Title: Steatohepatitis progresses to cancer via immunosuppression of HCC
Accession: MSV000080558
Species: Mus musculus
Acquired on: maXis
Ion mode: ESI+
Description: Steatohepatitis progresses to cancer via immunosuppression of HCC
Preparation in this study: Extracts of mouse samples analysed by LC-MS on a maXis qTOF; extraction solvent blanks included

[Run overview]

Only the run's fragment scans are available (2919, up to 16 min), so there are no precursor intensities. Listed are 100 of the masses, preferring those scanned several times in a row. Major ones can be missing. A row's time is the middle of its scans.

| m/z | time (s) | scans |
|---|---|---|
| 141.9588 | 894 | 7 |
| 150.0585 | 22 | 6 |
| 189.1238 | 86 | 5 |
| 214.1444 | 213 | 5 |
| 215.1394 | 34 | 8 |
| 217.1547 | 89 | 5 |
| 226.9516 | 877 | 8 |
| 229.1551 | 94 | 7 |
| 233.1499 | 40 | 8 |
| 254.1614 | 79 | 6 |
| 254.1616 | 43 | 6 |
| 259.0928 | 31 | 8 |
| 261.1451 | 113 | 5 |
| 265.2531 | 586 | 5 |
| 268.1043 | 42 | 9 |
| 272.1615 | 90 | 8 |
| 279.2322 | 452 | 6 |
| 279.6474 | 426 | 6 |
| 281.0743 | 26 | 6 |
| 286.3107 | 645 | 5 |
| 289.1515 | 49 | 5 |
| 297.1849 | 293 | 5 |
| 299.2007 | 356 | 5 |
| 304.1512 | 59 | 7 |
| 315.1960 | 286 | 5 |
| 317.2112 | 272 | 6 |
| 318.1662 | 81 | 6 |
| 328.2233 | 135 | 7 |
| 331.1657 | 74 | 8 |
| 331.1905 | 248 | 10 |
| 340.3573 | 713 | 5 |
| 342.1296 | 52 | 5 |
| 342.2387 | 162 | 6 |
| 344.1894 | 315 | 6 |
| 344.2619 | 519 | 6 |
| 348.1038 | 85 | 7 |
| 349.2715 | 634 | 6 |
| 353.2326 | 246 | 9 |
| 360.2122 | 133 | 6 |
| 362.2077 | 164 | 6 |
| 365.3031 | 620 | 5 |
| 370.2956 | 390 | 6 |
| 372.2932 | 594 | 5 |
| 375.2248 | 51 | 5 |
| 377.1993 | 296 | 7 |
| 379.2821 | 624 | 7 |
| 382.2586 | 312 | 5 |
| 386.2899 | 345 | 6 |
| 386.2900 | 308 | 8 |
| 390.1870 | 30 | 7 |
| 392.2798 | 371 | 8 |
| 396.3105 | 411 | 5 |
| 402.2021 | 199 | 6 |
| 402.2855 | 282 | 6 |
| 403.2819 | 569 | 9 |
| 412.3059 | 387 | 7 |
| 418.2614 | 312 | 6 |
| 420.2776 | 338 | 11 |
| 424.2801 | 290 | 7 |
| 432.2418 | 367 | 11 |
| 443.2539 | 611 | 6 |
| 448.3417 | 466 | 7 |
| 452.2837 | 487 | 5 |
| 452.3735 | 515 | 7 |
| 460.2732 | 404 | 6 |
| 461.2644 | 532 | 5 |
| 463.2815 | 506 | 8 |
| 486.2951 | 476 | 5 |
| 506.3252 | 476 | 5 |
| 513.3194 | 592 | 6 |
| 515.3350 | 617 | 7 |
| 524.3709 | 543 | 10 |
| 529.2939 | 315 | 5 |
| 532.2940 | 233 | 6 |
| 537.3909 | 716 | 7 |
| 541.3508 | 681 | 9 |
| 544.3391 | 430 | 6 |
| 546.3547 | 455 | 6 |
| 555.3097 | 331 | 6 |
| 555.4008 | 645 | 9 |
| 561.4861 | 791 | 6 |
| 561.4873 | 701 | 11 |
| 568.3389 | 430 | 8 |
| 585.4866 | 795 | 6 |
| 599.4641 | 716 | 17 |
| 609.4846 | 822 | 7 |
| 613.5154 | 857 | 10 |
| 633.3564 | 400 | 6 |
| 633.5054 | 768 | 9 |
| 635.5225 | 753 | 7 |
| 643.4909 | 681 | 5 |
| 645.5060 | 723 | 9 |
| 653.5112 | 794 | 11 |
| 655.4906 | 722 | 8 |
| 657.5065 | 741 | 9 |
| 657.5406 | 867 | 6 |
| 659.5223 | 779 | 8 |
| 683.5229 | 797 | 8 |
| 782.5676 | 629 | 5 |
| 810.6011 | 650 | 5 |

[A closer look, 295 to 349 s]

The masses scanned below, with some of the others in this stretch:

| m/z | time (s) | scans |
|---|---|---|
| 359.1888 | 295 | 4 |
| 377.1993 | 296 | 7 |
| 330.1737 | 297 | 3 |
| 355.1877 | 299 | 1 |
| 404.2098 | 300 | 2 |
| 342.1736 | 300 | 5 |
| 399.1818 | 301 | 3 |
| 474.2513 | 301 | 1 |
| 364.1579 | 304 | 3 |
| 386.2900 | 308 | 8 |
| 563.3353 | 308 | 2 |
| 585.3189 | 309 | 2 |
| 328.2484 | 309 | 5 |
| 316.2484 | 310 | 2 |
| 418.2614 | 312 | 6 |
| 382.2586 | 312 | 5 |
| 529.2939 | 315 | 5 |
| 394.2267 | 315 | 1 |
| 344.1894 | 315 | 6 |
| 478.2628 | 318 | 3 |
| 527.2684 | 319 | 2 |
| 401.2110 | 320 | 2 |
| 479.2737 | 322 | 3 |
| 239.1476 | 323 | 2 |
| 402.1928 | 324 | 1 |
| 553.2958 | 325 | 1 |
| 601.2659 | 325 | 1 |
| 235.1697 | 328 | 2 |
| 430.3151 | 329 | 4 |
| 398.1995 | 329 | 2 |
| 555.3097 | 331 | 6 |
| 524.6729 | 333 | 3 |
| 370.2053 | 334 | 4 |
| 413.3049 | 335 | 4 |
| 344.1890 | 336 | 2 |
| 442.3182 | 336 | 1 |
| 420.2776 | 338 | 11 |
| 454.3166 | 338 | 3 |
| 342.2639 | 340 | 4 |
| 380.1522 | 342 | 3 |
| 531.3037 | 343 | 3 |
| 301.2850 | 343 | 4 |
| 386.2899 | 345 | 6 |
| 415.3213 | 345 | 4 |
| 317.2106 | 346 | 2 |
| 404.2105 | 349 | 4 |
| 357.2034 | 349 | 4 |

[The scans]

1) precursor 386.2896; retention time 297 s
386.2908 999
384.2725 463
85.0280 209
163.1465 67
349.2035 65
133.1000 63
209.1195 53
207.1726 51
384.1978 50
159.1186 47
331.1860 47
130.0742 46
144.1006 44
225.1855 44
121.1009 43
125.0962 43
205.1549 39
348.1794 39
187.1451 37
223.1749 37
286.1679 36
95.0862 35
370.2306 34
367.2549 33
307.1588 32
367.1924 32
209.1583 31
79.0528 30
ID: Fragments are those of a acylcarnitine. Mass fits CAR 14:1;O, C21H39NO5, as [M+H]+.
Assigned peaks: m/z 386.2908 precursor; m/z 225.1855 C14H25O2+ loss of C7H15NO3; m/z 125.0962 C8H13O+; m/z 121.1009 C9H13+; m/z 95.0862 C7H11+; m/z 85.0280 C4H5O2+

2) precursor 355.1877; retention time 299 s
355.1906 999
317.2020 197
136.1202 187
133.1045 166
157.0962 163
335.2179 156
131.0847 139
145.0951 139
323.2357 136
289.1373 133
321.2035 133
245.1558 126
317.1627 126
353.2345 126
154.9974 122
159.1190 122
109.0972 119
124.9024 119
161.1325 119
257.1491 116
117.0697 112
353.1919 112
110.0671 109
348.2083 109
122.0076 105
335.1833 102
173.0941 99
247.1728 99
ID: Tentative composition C20H28NaO4+. Some main peaks are unassigned, so the spectrum may be mixed.

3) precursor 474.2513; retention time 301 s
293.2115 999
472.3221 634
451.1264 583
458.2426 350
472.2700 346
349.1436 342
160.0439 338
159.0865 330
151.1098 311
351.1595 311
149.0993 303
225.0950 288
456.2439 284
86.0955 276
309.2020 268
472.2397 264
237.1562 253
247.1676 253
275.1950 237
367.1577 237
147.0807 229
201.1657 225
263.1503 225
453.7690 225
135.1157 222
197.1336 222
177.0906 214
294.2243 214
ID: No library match. No confident formula. Low-mass fragments fit 86.0955 C5H12N+.

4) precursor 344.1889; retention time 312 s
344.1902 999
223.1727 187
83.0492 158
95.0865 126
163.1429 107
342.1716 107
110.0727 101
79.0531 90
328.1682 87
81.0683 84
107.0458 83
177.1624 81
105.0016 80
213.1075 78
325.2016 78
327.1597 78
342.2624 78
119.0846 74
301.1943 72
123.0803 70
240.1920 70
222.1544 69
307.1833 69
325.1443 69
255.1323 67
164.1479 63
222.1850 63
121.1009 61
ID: Tentative composition C17H30NO4S+. This scan alone may not settle the call.

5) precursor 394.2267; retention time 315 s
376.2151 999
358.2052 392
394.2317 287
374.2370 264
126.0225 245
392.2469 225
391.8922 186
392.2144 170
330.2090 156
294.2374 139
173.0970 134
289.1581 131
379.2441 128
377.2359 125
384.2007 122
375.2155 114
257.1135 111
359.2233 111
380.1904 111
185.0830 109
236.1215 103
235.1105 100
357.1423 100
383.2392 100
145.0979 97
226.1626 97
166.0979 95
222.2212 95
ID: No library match. No confident formula. Precursor loses H2O to 376.2151, 2 H2O to 358.2052, CH2O2 + H2O to 330.2090.

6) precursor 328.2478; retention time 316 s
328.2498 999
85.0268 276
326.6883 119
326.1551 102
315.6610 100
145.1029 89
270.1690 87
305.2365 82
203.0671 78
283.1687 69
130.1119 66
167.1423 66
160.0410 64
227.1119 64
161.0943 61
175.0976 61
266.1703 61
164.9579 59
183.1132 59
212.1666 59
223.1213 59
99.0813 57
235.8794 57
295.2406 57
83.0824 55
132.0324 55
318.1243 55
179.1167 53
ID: Tentative composition C18H34NO4+.

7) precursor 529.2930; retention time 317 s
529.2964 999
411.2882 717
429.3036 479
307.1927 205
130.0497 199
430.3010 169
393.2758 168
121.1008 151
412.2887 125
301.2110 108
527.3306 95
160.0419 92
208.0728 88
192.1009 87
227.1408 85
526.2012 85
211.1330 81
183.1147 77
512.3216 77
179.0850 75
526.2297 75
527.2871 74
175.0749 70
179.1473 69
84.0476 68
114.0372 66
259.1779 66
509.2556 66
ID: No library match. Ranked ion formulas (unconfirmed): C26H45N2O7S+, score 0.15. Low-mass fragments fit 130.0497 C5H8NO3+, 121.1008 C9H13+.

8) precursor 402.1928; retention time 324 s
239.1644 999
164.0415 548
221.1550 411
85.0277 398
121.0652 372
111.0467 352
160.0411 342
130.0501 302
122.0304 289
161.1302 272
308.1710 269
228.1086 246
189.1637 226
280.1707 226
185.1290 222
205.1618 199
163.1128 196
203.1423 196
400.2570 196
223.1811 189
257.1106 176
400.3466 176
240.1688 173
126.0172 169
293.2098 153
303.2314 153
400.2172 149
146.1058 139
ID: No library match. No confident formula. Low-mass fragments fit 163.1128 C11H15O+, 130.0501 C5H8NO3+, 121.0652 C8H9O+.

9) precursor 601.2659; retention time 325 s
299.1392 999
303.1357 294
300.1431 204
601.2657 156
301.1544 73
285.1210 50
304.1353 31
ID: Ion formula C33H37N4O7+; adduct and structure open. Confidence 0.95. Likely class: Tetrapyrroles and derivatives.
Assigned peaks: m/z 601.2657 precursor; m/z 303.1357 C16H19N2O4+; m/z 301.1544 C17H21N2O3+; m/z 299.1392 C17H19N2O3+

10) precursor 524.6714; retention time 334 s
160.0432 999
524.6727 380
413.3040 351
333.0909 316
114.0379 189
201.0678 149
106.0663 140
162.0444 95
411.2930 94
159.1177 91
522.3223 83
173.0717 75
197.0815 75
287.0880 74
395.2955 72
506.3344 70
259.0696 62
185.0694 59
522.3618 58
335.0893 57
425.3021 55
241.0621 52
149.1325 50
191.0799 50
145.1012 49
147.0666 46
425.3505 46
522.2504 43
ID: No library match. No confident formula. Low-mass fragments fit 159.1177 C12H15+, 149.1325 C11H17+.

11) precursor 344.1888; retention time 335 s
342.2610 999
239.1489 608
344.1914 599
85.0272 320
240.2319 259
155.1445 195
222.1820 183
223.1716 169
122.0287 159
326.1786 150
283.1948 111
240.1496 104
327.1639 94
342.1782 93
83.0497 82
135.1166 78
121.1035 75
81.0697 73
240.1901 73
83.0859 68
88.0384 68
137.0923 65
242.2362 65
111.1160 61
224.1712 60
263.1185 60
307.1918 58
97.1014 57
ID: Ion formula C17H30NO4S+; adduct and structure open. This scan alone may not settle the call.

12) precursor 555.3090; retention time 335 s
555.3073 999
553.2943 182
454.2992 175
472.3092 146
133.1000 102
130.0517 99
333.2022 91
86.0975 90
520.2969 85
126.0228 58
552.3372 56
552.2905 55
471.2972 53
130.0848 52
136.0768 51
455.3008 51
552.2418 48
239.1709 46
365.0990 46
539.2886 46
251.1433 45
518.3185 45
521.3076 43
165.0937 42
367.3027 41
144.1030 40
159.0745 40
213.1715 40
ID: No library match. No confident formula. Low-mass fragments fit 144.1030 C7H14NO2+, 136.0768 C8H10NO+, 86.0975 C5H12N+.

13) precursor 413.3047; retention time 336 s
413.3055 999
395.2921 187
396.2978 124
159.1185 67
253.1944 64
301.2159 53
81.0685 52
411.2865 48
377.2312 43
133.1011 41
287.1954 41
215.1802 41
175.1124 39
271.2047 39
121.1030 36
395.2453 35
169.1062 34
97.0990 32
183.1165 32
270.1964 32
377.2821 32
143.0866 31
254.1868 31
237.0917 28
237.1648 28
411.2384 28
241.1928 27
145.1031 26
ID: Ion formula C27H41O3+; adduct and structure open.

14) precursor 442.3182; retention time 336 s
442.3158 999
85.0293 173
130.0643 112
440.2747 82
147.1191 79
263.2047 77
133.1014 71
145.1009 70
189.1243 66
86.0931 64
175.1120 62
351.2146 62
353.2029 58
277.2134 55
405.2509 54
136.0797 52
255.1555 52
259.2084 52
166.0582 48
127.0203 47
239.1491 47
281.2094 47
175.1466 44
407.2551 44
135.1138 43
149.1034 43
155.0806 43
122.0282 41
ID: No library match. No confident formula. Low-mass fragments fit 145.1009 C11H13+, 133.1014 C10H13+, 85.0293 C4H5O2+.

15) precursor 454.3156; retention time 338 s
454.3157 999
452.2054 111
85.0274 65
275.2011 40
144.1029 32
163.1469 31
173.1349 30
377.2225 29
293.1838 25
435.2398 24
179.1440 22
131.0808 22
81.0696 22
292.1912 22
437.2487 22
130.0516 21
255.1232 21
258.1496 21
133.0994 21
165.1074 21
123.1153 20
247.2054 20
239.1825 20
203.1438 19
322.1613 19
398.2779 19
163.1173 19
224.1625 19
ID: Level 3: CAR 18:3;O2 | C25H43NO6 | [M+H]+.
Assigned peaks: m/z 454.3157 precursor; m/z 292.1912 C17H26NO3+ loss of C8H18O3; m/z 275.2011 C18H27O2+ loss of C7H17NO4; m/z 255.1232 C13H19O5+ loss of C12H25NO; m/z 247.2054 C17H27O+; m/z 203.1438 C14H19O+; m/z 179.1440 C12H19O+; m/z 144.1029 C7H14NO2+; m/z 85.0274 C4H5O2+; m/z 81.0696 C6H9+

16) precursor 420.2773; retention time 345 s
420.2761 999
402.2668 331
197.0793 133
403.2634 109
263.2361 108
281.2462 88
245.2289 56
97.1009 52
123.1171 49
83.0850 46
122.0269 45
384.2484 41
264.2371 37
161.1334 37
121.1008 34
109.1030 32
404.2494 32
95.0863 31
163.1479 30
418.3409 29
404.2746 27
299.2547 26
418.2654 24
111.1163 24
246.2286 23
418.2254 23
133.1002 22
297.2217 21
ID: Ion C21H42NO5S+, likely [M+H]+ of C21H41NO5S; structure open. Confidence 0.96.
Assigned peaks: m/z 420.2761 precursor; m/z 404.2494 C20H38NO5S+ loss of CH4; m/z 402.2668 C21H40NO4S+ loss of H2O; m/z 281.2462 C18H33O2+ loss of C3H9NO3S; m/z 263.2361 C18H31O+; m/z 245.2289 C15H33S+ loss of C6H9NO5; m/z 163.1479 C12H19+; m/z 161.1334 C12H17+; m/z 133.1002 C10H13+; m/z 123.1171 C9H15+; m/z 122.0269 C3H8NO2S+; m/z 121.1008 C9H13+; m/z 111.1163 C8H15+; m/z 97.1009 C7H13+; m/z 95.0863 C7H11+; m/z 83.0850 C6H11+

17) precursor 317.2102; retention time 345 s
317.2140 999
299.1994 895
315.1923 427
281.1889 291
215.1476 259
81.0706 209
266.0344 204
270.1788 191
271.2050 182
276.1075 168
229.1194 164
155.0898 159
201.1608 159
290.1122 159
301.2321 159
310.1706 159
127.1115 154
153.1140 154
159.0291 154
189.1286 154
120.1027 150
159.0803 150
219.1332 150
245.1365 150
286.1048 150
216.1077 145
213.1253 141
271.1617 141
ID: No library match. No confident formula. Precursor loses H2O to 299.1994, 2 H2O to 281.1889, CH2O2 to 271.2050. Low-mass fragments fit 81.0706 C6H9+.

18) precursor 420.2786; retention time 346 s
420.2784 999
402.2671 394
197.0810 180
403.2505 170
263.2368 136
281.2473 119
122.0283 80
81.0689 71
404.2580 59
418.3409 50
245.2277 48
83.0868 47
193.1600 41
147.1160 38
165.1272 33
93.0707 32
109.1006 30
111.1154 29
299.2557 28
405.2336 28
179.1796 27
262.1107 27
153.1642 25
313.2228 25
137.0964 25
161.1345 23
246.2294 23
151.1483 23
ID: Ion C21H42NO5S+, likely [M+H]+ of C21H41NO5S; structure open. Confidence 0.93.
Assigned peaks: m/z 420.2784 precursor; m/z 403.2505 C21H39O5S+ loss of NH3; m/z 402.2671 C21H40NO4S+ loss of H2O; m/z 281.2473 C18H33O2+ loss of C3H9NO3S; m/z 263.2368 C18H31O+; m/z 262.1107 C11H20NO4S+ loss of C10H22O; m/z 245.2277 C18H29+; m/z 197.0810 C10H13O4+; m/z 193.1600 C13H21O+; m/z 179.1796 C13H23+; m/z 165.1272 C11H17O+; m/z 153.1642 C11H21+; m/z 151.1483 C11H19+; m/z 147.1160 C11H15+; m/z 137.0964 C9H13O+; m/z 109.1006 C8H13+; m/z 93.0707 C7H9+; m/z 81.0689 C6H9+

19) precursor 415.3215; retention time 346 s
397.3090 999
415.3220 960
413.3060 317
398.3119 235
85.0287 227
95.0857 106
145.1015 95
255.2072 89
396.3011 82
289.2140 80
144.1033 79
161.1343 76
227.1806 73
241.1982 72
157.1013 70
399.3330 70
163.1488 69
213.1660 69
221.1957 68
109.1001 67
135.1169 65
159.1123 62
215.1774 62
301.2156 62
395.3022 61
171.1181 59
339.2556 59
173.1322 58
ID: Ion formula C27H43O3+; adduct and structure open. Confidence 1.00.
Assigned peaks: m/z 415.3220 precursor; m/z 397.3090 C27H41O2+ loss of H2O; m/z 301.2156 C20H29O2+ loss of C7H14O; m/z 227.1806 C17H23+ loss of C10H20O3; m/z 173.1322 C13H17+; m/z 163.1488 C12H19+; m/z 157.1013 C12H13+; m/z 145.1015 C11H13+; m/z 135.1169 C10H15+; m/z 109.1001 C8H13+; m/z 95.0857 C7H11+; m/z 85.0287 C4H5O2+

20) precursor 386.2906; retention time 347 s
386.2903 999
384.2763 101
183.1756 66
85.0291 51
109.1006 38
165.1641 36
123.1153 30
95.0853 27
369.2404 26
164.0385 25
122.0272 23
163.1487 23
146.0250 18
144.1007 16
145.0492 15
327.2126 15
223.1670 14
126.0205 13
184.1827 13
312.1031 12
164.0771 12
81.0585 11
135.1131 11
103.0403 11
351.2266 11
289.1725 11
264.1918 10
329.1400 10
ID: Lipid: CAR 14:1;O (C21H39NO5, [M+H]+).
Assigned peaks: m/z 386.2903 precursor; m/z 183.1756 C12H23O+; m/z 165.1641 C12H21+; m/z 163.1487 C12H19+; m/z 145.0492 C6H9O4+; m/z 109.1006 C8H13+; m/z 95.0853 C7H11+; m/z 85.0291 C4H5O2+

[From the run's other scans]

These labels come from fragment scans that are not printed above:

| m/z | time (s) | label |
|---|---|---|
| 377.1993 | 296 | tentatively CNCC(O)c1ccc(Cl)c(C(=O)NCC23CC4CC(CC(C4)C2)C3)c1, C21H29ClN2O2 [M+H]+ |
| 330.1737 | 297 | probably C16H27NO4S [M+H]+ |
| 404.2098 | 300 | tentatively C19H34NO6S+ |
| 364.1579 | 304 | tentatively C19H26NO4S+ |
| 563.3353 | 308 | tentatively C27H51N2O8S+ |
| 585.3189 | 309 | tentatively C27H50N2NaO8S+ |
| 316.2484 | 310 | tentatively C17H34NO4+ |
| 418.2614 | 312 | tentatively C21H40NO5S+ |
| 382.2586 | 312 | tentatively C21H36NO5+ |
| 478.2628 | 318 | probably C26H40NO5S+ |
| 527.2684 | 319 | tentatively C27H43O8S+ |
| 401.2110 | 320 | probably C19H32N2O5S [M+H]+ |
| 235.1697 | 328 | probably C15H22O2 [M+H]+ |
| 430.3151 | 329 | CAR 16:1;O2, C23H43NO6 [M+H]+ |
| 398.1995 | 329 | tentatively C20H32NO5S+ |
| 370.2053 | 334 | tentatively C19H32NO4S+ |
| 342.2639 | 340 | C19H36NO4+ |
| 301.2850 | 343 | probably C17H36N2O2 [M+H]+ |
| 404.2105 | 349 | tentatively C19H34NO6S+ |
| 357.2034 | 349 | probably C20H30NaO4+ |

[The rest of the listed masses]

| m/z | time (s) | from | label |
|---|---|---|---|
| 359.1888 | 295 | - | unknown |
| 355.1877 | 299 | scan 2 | tentatively C20H28NaO4+ (the spectrum may be mixed) |
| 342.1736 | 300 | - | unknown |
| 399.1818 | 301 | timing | probably [M+Na]+ of the molecule that gives 377.1993 (C21H29ClN2O2) |
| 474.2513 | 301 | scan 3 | unknown |
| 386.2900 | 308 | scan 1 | CAR 14:1;O, C21H39NO5 [M+H]+ |
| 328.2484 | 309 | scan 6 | tentatively C18H34NO4+ |
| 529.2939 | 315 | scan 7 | unknown |
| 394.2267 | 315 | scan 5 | unknown |
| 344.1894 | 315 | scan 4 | tentatively C17H30NO4S+ |
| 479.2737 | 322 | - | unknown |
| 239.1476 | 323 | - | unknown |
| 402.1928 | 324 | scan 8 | unknown |
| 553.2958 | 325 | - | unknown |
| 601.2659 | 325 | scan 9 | C33H37N4O7+ |
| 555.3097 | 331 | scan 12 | unknown |
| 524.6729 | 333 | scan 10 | unknown |
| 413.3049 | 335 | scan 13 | probably C27H41O3+ |
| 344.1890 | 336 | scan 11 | probably C17H30NO4S+ |
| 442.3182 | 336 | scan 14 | unknown |
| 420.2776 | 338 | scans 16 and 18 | probably C21H41NO5S [M+H]+ |
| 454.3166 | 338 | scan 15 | CAR 18:3;O2, C25H43NO6 [M+H]+ |
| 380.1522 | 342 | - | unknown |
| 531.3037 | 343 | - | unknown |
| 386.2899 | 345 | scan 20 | CAR 14:1;O, C21H39NO5 [M+H]+ |
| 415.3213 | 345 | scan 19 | C27H43O3+ |
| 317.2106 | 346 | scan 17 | unknown |

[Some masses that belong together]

- At 296 s, 2 masses probably come from one molecule, tentatively CNCC(O)c1ccc(Cl)c(C(=O)NCC23CC4CC(CC(C4)C2)C3)c1 (C21H29ClN2O2): 377.1993 [M+H]+ and 399.1818 [M+Na]+.